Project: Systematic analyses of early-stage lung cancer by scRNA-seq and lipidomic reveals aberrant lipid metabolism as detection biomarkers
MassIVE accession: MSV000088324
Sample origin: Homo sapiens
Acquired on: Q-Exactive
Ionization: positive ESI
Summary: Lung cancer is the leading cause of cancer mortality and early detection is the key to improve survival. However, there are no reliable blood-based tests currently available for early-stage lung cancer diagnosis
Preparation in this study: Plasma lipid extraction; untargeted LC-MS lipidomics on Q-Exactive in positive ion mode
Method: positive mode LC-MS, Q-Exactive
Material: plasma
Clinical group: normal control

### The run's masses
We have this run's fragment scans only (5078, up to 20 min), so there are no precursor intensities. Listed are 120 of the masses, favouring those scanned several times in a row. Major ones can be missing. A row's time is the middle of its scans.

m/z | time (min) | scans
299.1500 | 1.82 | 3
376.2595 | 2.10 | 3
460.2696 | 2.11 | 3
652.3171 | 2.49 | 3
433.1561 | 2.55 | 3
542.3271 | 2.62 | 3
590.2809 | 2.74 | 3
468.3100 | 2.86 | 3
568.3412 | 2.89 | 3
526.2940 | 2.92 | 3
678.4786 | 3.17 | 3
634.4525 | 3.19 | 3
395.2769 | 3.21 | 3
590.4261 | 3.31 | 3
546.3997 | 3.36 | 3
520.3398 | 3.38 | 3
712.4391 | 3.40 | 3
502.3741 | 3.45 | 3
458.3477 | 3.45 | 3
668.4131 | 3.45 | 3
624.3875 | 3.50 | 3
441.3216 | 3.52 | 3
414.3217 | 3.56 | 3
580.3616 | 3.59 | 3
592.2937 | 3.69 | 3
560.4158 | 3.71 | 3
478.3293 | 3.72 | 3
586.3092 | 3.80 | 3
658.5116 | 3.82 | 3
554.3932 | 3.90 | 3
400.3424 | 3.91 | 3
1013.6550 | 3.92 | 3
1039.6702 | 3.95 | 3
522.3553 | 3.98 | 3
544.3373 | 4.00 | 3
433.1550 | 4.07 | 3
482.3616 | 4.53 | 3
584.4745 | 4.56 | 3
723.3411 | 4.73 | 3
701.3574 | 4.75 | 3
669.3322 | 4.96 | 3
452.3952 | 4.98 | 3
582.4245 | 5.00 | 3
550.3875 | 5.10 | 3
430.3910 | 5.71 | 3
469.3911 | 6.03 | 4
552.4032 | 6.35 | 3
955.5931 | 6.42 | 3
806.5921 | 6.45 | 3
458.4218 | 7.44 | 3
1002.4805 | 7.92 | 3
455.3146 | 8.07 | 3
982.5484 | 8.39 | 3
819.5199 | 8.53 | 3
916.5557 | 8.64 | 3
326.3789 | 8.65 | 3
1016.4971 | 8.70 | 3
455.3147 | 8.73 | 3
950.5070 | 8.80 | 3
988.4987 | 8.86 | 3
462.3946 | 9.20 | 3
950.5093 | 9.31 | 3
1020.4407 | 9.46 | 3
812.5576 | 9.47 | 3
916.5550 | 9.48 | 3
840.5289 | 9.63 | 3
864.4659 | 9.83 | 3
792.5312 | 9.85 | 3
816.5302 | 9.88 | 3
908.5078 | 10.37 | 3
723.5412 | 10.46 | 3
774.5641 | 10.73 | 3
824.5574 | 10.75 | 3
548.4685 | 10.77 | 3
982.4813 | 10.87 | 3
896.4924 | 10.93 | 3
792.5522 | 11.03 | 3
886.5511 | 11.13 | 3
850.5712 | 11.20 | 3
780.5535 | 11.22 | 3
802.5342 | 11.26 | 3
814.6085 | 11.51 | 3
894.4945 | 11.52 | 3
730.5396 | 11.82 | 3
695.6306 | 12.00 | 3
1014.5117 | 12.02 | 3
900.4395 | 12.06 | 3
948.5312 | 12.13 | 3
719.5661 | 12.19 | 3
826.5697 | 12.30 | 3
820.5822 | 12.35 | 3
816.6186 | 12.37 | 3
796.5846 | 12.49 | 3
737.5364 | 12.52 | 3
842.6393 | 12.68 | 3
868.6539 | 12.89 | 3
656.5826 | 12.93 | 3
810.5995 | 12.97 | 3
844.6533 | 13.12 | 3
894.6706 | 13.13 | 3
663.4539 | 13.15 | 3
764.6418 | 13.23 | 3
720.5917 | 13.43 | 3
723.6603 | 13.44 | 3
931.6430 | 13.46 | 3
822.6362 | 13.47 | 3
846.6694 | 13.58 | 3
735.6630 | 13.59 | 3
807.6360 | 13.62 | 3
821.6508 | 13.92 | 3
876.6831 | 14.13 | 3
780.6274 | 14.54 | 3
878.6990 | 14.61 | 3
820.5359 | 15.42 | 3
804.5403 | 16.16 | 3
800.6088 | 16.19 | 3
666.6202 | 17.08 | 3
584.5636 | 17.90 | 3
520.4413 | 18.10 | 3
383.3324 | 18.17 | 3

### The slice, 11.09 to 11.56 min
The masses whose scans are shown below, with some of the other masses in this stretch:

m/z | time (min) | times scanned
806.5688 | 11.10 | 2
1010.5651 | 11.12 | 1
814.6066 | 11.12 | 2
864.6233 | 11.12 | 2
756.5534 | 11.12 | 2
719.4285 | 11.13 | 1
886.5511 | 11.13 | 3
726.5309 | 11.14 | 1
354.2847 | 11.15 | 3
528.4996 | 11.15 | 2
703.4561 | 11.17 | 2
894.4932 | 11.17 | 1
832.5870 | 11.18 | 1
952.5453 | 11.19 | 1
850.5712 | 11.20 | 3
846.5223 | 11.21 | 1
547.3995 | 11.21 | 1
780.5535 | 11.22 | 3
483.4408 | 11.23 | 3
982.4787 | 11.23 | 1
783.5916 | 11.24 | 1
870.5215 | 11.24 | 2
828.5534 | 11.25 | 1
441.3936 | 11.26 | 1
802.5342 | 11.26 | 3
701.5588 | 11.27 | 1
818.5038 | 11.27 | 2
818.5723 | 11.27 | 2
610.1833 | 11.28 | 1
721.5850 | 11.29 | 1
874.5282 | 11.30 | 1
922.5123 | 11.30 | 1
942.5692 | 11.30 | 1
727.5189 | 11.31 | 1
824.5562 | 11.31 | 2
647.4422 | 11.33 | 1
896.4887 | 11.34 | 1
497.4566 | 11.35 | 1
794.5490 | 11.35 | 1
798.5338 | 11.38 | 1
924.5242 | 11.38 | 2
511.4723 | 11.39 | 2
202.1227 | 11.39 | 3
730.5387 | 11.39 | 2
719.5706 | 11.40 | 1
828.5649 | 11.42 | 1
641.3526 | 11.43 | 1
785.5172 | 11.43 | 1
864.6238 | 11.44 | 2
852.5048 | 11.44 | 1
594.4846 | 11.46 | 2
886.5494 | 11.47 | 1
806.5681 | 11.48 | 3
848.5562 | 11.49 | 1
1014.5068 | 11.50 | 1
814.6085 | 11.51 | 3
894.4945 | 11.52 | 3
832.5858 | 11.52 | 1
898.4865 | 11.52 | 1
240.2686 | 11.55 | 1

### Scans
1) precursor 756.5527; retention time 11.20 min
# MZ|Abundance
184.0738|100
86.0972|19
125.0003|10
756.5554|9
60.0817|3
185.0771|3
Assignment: PC 34:3, C42H78NO8P, [M+H]+; phosphatidylcholine by its class-specific fragments. Only the total of carbons and double bonds is known.
Fragment ions:
m/z 756.5554 C42H79NO8P+ (precursor)
m/z 125.0003 C2H6O4P+
m/z 86.0972 C5H12N+

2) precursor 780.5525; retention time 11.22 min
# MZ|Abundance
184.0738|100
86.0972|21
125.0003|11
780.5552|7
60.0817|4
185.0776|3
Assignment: PC 36:5, C44H78NO8P, [M+H]+; phosphatidylcholine by its class-specific fragments. Only the total of carbons and double bonds is known.
Fragment ions:
m/z 780.5552 C44H79NO8P+ (precursor)
m/z 125.0003 C2H6O4P+
m/z 86.0972 C5H12N+

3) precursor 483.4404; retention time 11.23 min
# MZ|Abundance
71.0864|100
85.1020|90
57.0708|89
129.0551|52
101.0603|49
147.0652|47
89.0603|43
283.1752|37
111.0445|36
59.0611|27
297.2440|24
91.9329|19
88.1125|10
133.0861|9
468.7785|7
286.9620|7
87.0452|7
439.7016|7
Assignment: Likely formula C30H58O4 ([M+H]+, ion C30H59O4+). Class: Fatty Acyls.
Ranked candidates for C30H58O4 [M+H]+:
bis(10-methylundecyl) hexanedioate, CC(C)CCCCCCCCCOC(=O)CCCCC(=O)OCCCCCCCCCC(C)C (0.24)
didodecyl hexanedioate, CCCCCCCCCCCCOC(=O)CCCCC(=O)OCCCCCCCCCCCC (0.09)
bis(2-ethyldecyl) hexanedioate, CCCCCCCCC(CC)COC(=O)CCCCC(=O)OCC(CC)CCCCCCCC (0.05)
bis(2-butyloctyl) hexanedioate, CCCCCCC(CCCC)COC(=O)CCCCC(=O)OCC(CCCC)CCCCCC (0.04)
other (0.58)
Fragment ions:
m/z 297.2440 C18H33O3+
m/z 147.0652 C6H11O4+
m/z 129.0551 C6H9O3+
m/z 111.0445 C6H7O2+
m/z 101.0603 C5H9O2+
m/z 87.0452 C4H7O2+
m/z 85.1020 C6H13+
m/z 71.0864 C5H11+
m/z 57.0708 C4H9+

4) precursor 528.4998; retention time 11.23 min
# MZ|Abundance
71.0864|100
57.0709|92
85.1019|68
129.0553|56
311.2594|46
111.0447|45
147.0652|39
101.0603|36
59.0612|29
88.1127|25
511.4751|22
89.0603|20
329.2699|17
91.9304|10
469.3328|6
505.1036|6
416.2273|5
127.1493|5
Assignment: Composition C32H66NO4+; not identified further. Class: Fatty Acyls.
Fragment ions:
m/z 511.4751 C32H63O4+
m/z 329.2699 C19H37O4+
m/z 147.0652 C6H11O4+
m/z 129.0553 C6H9O3+
m/z 127.1493 C9H19+
m/z 111.0447 C6H7O2+
m/z 101.0603 C5H9O2+
m/z 85.1019 C6H13+
m/z 71.0864 C5H11+
m/z 57.0709 C4H9+

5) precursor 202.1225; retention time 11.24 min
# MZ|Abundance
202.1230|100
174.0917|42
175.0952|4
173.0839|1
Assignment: Composition C13H16NO+; not identified further. Class: Quinolines and derivatives.
Fragment ions:
m/z 202.1230 C13H16NO+ (precursor)
m/z 174.0917 C11H12NO+

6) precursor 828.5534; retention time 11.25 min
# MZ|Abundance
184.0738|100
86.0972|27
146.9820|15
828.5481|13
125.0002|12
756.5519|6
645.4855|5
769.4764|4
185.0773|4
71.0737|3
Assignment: Best ion formula, uncertain: C46H80NNaO8P+. Class: Glycerophospholipids.
Fragment ions:
m/z 828.5481 C46H80NNaO8P+ (precursor)
m/z 146.9820 C2H5NaO4P+
m/z 86.0972 C5H12N+

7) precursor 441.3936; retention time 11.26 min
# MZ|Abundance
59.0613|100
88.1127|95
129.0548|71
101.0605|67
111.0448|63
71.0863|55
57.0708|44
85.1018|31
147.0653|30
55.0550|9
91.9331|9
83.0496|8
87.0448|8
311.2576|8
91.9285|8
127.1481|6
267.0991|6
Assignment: Likely formula C27H52O4 ([M+H]+, ion C27H53O4+). Class: Fatty Acyls.
Ranked candidates for C27H52O4 [M+H]+:
CCCCCCCCCCCCCOC(=O)CCCCC(=O)OCCCCCCCC (in silico) (0.14)
other (0.86)
Fragment ions:
m/z 311.2576 C19H35O3+
m/z 147.0653 C6H11O4+
m/z 129.0548 C6H9O3+
m/z 127.1481 C9H19+
m/z 111.0448 C6H7O2+
m/z 101.0605 C5H9O2+
m/z 87.0448 C4H7O2+
m/z 85.1018 C6H13+
m/z 83.0496 C5H7O+
m/z 71.0863 C5H11+
m/z 57.0708 C4H9+
m/z 55.0550 C4H7+

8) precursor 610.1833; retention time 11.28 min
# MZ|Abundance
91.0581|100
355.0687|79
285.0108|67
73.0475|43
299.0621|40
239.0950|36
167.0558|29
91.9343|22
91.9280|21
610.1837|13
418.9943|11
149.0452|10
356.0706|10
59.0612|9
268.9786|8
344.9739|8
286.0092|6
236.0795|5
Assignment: Reads as siloxane background ion.

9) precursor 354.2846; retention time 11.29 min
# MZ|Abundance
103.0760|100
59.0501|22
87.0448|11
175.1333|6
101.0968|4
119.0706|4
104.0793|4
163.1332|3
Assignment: Likely formula C17H36O6 ([M+NH4]+, ion C17H40NO6+). Class: Organooxygen compounds.
Ranked candidates for C17H36O6 [M+NH4]+:
CCCCOCCOCCOCOCCOCCOCCCC (0.42)
other (0.58)
Fragment ions:
m/z 175.1333 C9H19O3+
m/z 103.0760 C5H11O2+
m/z 87.0448 C4H7O2+
m/z 59.0501 C3H7O+

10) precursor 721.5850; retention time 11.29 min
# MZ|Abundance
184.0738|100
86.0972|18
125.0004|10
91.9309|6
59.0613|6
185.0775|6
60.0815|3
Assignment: Tentatively the lipid SM 34:0;O3 (C39H81N2O7P, [M+H]+). A better scan would help confirm this.
Fragment ions:
m/z 86.0972 C5H12N+
m/z 59.0613 C2H7N2+

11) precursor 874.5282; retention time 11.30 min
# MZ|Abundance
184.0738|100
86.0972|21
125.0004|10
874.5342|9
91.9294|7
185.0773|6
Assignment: Best ion formula, uncertain: C48H77NO11P+. Class: Glycerophospholipids.
Fragment ions:
m/z 874.5342 C48H77NO11P+ (precursor)
m/z 125.0004 C2H6O4P+
m/z 86.0972 C5H12N+

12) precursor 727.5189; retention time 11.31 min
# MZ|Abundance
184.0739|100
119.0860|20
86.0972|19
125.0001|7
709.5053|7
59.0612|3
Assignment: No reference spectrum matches. No confident formula. Low-mass fragments fit 119.0860 C9H11+, 86.0972 C5H12N+.

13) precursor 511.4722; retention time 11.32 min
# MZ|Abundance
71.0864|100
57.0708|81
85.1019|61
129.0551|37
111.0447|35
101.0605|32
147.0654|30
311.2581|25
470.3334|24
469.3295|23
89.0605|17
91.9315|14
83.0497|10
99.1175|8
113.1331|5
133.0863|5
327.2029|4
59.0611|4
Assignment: Composition C32H63O4+; not identified further. Class: Fatty Acyls.
Fragment ions:
m/z 311.2581 C19H35O3+
m/z 147.0654 C6H11O4+
m/z 129.0551 C6H9O3+
m/z 113.1331 C8H17+
m/z 111.0447 C6H7O2+
m/z 101.0605 C5H9O2+
m/z 99.1175 C7H15+
m/z 85.1019 C6H13+
m/z 83.0497 C5H7O+
m/z 71.0864 C5H11+
m/z 57.0708 C4H9+

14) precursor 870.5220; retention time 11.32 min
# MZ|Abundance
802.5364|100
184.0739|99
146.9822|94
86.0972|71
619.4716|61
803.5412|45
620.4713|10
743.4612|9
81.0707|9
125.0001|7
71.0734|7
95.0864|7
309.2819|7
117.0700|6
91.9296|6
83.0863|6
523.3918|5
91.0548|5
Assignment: Best ion formula, uncertain: C47H78NNaO10P+. This ion alone may not settle the call.
Fragment ions:
m/z 309.2819 C20H37O2+
m/z 146.9822 C2H5NaO4P+
m/z 117.0700 C9H9+
m/z 95.0864 C7H11+
m/z 91.0548 C7H7+
m/z 86.0972 C5H12N+
m/z 83.0863 C6H11+
m/z 81.0707 C6H9+

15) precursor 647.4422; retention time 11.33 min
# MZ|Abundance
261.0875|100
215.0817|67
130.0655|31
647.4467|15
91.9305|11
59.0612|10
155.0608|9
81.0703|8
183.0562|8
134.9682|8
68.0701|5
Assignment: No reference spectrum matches. No confident formula. Low-mass fragments fit 81.0703 C6H9+, 59.0612 C2H7N2+.

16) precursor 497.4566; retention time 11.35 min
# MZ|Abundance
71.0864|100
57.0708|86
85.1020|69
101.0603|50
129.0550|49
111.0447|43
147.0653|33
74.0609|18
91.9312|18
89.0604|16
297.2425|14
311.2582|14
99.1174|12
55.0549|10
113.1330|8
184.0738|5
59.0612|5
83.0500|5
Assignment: Composition C31H61O4+; not identified further. Class: Fatty Acyls.
Fragment ions:
m/z 311.2582 C19H35O3+
m/z 297.2425 C18H33O3+
m/z 147.0653 C6H11O4+
m/z 129.0550 C6H9O3+
m/z 113.1330 C8H17+
m/z 111.0447 C6H7O2+
m/z 101.0603 C5H9O2+
m/z 99.1174 C7H15+
m/z 85.1020 C6H13+
m/z 83.0500 C5H7O+
m/z 71.0864 C5H11+
m/z 57.0708 C4H9+
m/z 55.0549 C4H7+

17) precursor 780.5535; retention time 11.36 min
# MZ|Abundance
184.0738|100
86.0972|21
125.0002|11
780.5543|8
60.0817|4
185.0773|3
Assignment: Lipid: PC 36:5 (C44H78NO8P, [M+H]+).
Fragment ions:
m/z 780.5543 C44H79NO8P+ (precursor)
m/z 125.0002 C2H6O4P+
m/z 86.0972 C5H12N+

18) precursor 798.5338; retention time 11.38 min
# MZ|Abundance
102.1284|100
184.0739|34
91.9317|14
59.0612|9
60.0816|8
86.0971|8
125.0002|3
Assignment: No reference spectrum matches. No confident formula. Low-mass fragments fit 102.1284 C6H16N+, 86.0971 C5H12N+, 60.0816 C3H10N+, 59.0612 C2H7N2+.

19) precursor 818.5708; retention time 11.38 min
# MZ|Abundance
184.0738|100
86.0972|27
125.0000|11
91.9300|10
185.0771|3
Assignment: Composition C47H81NO8P+; not identified further. Class: Glycerophospholipids.
Fragment ions:
m/z 125.0000 C2H6O4P+
m/z 86.0972 C5H12N+

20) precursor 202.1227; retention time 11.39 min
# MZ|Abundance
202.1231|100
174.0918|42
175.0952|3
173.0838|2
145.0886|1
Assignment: Composition C13H16NO+; not identified further. Class: Quinolines and derivatives.
Fragment ions:
m/z 202.1231 C13H16NO+ (precursor)
m/z 174.0918 C11H12NO+

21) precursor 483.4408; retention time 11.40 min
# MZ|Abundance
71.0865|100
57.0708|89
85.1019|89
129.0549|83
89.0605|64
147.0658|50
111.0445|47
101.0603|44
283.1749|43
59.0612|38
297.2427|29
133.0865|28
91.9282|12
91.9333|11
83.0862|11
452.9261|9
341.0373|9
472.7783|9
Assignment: Likely formula C30H58O4 ([M+H]+, ion C30H59O4+). Class: Fatty Acyls.
Ranked candidates for C30H58O4 [M+H]+:
bis(10-methylundecyl) hexanedioate, CC(C)CCCCCCCCCOC(=O)CCCCC(=O)OCCCCCCCCCC(C)C (0.07)
didodecyl hexanedioate, CCCCCCCCCCCCOC(=O)CCCCC(=O)OCCCCCCCCCCCC (0.04)
other (0.89)
Fragment ions:
m/z 297.2427 C18H33O3+
m/z 147.0658 C6H11O4+
m/z 129.0549 C6H9O3+
m/z 111.0445 C6H7O2+
m/z 101.0603 C5H9O2+
m/z 85.1019 C6H13+
m/z 83.0862 C6H11+
m/z 71.0865 C5H11+
m/z 57.0708 C4H9+

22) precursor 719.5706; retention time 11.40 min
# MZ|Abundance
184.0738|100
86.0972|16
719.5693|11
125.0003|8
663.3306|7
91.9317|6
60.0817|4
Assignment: Likely formula C39H79N2O7P ([M+H]+, ion C39H80N2O7P+).
Fragment ions:
m/z 719.5693 C39H80N2O7P+ (precursor)
m/z 86.0972 C5H12N+

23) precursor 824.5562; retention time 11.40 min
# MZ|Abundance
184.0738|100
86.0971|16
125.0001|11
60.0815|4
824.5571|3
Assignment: Tentatively the lipid PC 36:2 (C44H84NO8P, [M+K]+). This ion alone may not settle the call.
Fragment ions:
m/z 824.5571 C44H84KNO8P+ (precursor)
m/z 86.0971 C5H12N+

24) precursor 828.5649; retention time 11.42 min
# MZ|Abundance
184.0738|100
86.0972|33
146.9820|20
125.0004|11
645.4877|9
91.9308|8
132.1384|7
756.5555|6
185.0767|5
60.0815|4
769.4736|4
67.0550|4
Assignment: Best ion formula, uncertain: C43H84NNaO10P+. This ion alone may not settle the call.
Fragment ions:
m/z 146.9820 C2H5NaO4P+
m/z 132.1384 C7H18NO+
m/z 86.0972 C5H12N+
m/z 60.0815 C3H10N+

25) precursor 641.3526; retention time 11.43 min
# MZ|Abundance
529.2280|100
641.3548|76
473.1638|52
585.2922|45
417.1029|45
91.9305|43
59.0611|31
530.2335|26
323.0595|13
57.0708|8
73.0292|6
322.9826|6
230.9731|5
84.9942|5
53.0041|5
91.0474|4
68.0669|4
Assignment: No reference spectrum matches. No confident formula. Neutral losses: C4H8 to 585.2922. Low-mass fragments fit 73.0292 C3H5O2+, 59.0611 C2H7N2+, 57.0708 C4H9+.

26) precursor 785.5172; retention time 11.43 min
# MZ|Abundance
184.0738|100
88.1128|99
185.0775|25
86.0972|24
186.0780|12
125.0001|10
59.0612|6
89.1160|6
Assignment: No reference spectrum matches. No confident formula. Low-mass fragments fit 88.1128 C5H14N+, 86.0972 C5H12N+, 59.0612 C2H7N2+.

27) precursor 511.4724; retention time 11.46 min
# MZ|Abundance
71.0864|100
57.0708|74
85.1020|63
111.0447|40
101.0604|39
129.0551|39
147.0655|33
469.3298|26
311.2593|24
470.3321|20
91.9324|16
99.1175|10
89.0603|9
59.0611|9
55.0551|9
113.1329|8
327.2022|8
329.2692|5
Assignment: Composition C32H63O4+; not identified further. Class: Fatty Acyls.
Fragment ions:
m/z 329.2692 C19H37O4+
m/z 311.2593 C19H35O3+
m/z 147.0655 C6H11O4+
m/z 129.0551 C6H9O3+
m/z 113.1329 C8H17+
m/z 111.0447 C6H7O2+
m/z 101.0604 C5H9O2+
m/z 99.1175 C7H15+
m/z 85.1020 C6H13+
m/z 71.0864 C5H11+
m/z 57.0708 C4H9+
m/z 55.0551 C4H7+

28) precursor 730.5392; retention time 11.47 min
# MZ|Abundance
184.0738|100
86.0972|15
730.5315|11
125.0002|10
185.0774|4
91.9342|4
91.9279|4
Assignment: phosphatidylcholine; PC 32:2; C40H76NO8P; [M+H]+.
Fragment ions:
m/z 125.0002 C2H6O4P+
m/z 86.0972 C5H12N+

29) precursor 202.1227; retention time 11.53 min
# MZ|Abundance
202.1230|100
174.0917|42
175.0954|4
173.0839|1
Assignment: Composition C13H16NO+; not identified further.
Fragment ions:
m/z 202.1230 C13H16NO+ (precursor)
m/z 174.0917 C11H12NO+

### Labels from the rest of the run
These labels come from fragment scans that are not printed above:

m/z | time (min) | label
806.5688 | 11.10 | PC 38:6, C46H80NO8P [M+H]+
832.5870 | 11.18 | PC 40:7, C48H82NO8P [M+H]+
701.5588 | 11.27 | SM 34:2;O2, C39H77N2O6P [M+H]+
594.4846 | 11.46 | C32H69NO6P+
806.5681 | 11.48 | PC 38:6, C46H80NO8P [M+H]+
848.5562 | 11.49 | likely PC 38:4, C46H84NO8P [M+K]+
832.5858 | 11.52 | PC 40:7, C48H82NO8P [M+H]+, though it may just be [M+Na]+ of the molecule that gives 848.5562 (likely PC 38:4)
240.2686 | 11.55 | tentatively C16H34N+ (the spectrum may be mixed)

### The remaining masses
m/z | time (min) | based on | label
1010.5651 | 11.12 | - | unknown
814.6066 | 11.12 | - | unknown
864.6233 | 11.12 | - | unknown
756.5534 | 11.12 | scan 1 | PC 34:3, C42H78NO8P [M+H]+
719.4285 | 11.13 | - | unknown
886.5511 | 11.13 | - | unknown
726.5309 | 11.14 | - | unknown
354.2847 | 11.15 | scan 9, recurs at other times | probably C17H36O6 [M+NH4]+ (perhaps background, or a peak's tail)
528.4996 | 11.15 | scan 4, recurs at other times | C32H66NO4+ (perhaps background, or a peak's tail)
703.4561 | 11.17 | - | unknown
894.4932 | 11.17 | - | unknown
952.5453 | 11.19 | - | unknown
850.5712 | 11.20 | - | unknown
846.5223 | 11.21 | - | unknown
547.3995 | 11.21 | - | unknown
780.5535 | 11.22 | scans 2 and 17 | PC 36:5, C44H78NO8P [M+H]+
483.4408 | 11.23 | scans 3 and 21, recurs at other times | probably C30H58O4 [M+H]+ (perhaps background, or a peak's tail)
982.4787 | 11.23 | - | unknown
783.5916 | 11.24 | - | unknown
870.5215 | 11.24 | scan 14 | tentatively C47H78NNaO10P+
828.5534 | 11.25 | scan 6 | tentatively C46H80NNaO8P+
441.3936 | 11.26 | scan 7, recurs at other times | probably C27H52O4 [M+H]+ (perhaps background, or a peak's tail)
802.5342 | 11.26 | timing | probably [M+Na]+ of the molecule that gives 780.5535 (PC 36:5)
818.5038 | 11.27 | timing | probably [M+K]+ of the molecule that gives 780.5535 (PC 36:5)
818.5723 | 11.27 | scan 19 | C47H81NO8P+
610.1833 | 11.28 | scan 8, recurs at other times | probably a siloxane background ion (perhaps background, or a peak's tail)
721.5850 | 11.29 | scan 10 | tentatively SM 34:0;O3, C39H81N2O7P [M+H]+
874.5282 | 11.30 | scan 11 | tentatively C48H77NO11P+
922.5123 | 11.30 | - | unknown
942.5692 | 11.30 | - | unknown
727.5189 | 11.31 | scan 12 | unknown
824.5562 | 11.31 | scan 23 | tentatively PC 36:2, C44H84NO8P [M+K]+
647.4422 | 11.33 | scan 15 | unknown
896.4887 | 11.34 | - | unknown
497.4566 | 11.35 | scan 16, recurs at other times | C31H61O4+ (perhaps background, or a peak's tail)
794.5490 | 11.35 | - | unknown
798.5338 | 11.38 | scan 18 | unknown
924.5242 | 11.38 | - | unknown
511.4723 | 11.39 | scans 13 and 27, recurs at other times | C32H63O4+ (perhaps background, or a peak's tail)
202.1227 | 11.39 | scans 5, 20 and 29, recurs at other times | C13H16NO+ (perhaps background, or a peak's tail)
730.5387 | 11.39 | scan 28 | PC 32:2, C40H76NO8P [M+H]+
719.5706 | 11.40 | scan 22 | probably C39H79N2O7P [M+H]+
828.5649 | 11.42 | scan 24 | tentatively C43H84NNaO10P+
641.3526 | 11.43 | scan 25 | unknown
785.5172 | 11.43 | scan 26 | unknown
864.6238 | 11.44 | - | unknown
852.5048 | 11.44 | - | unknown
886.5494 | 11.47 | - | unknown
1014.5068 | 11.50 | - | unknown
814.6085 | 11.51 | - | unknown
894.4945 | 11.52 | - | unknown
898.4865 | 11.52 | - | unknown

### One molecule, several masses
- At 11.22 min, 3 masses probably come from one molecule, PC 36:5 (C44H78NO8P): 780.5535 [M+H]+, 802.5342 [M+Na]+ and 818.5038 [M+K]+.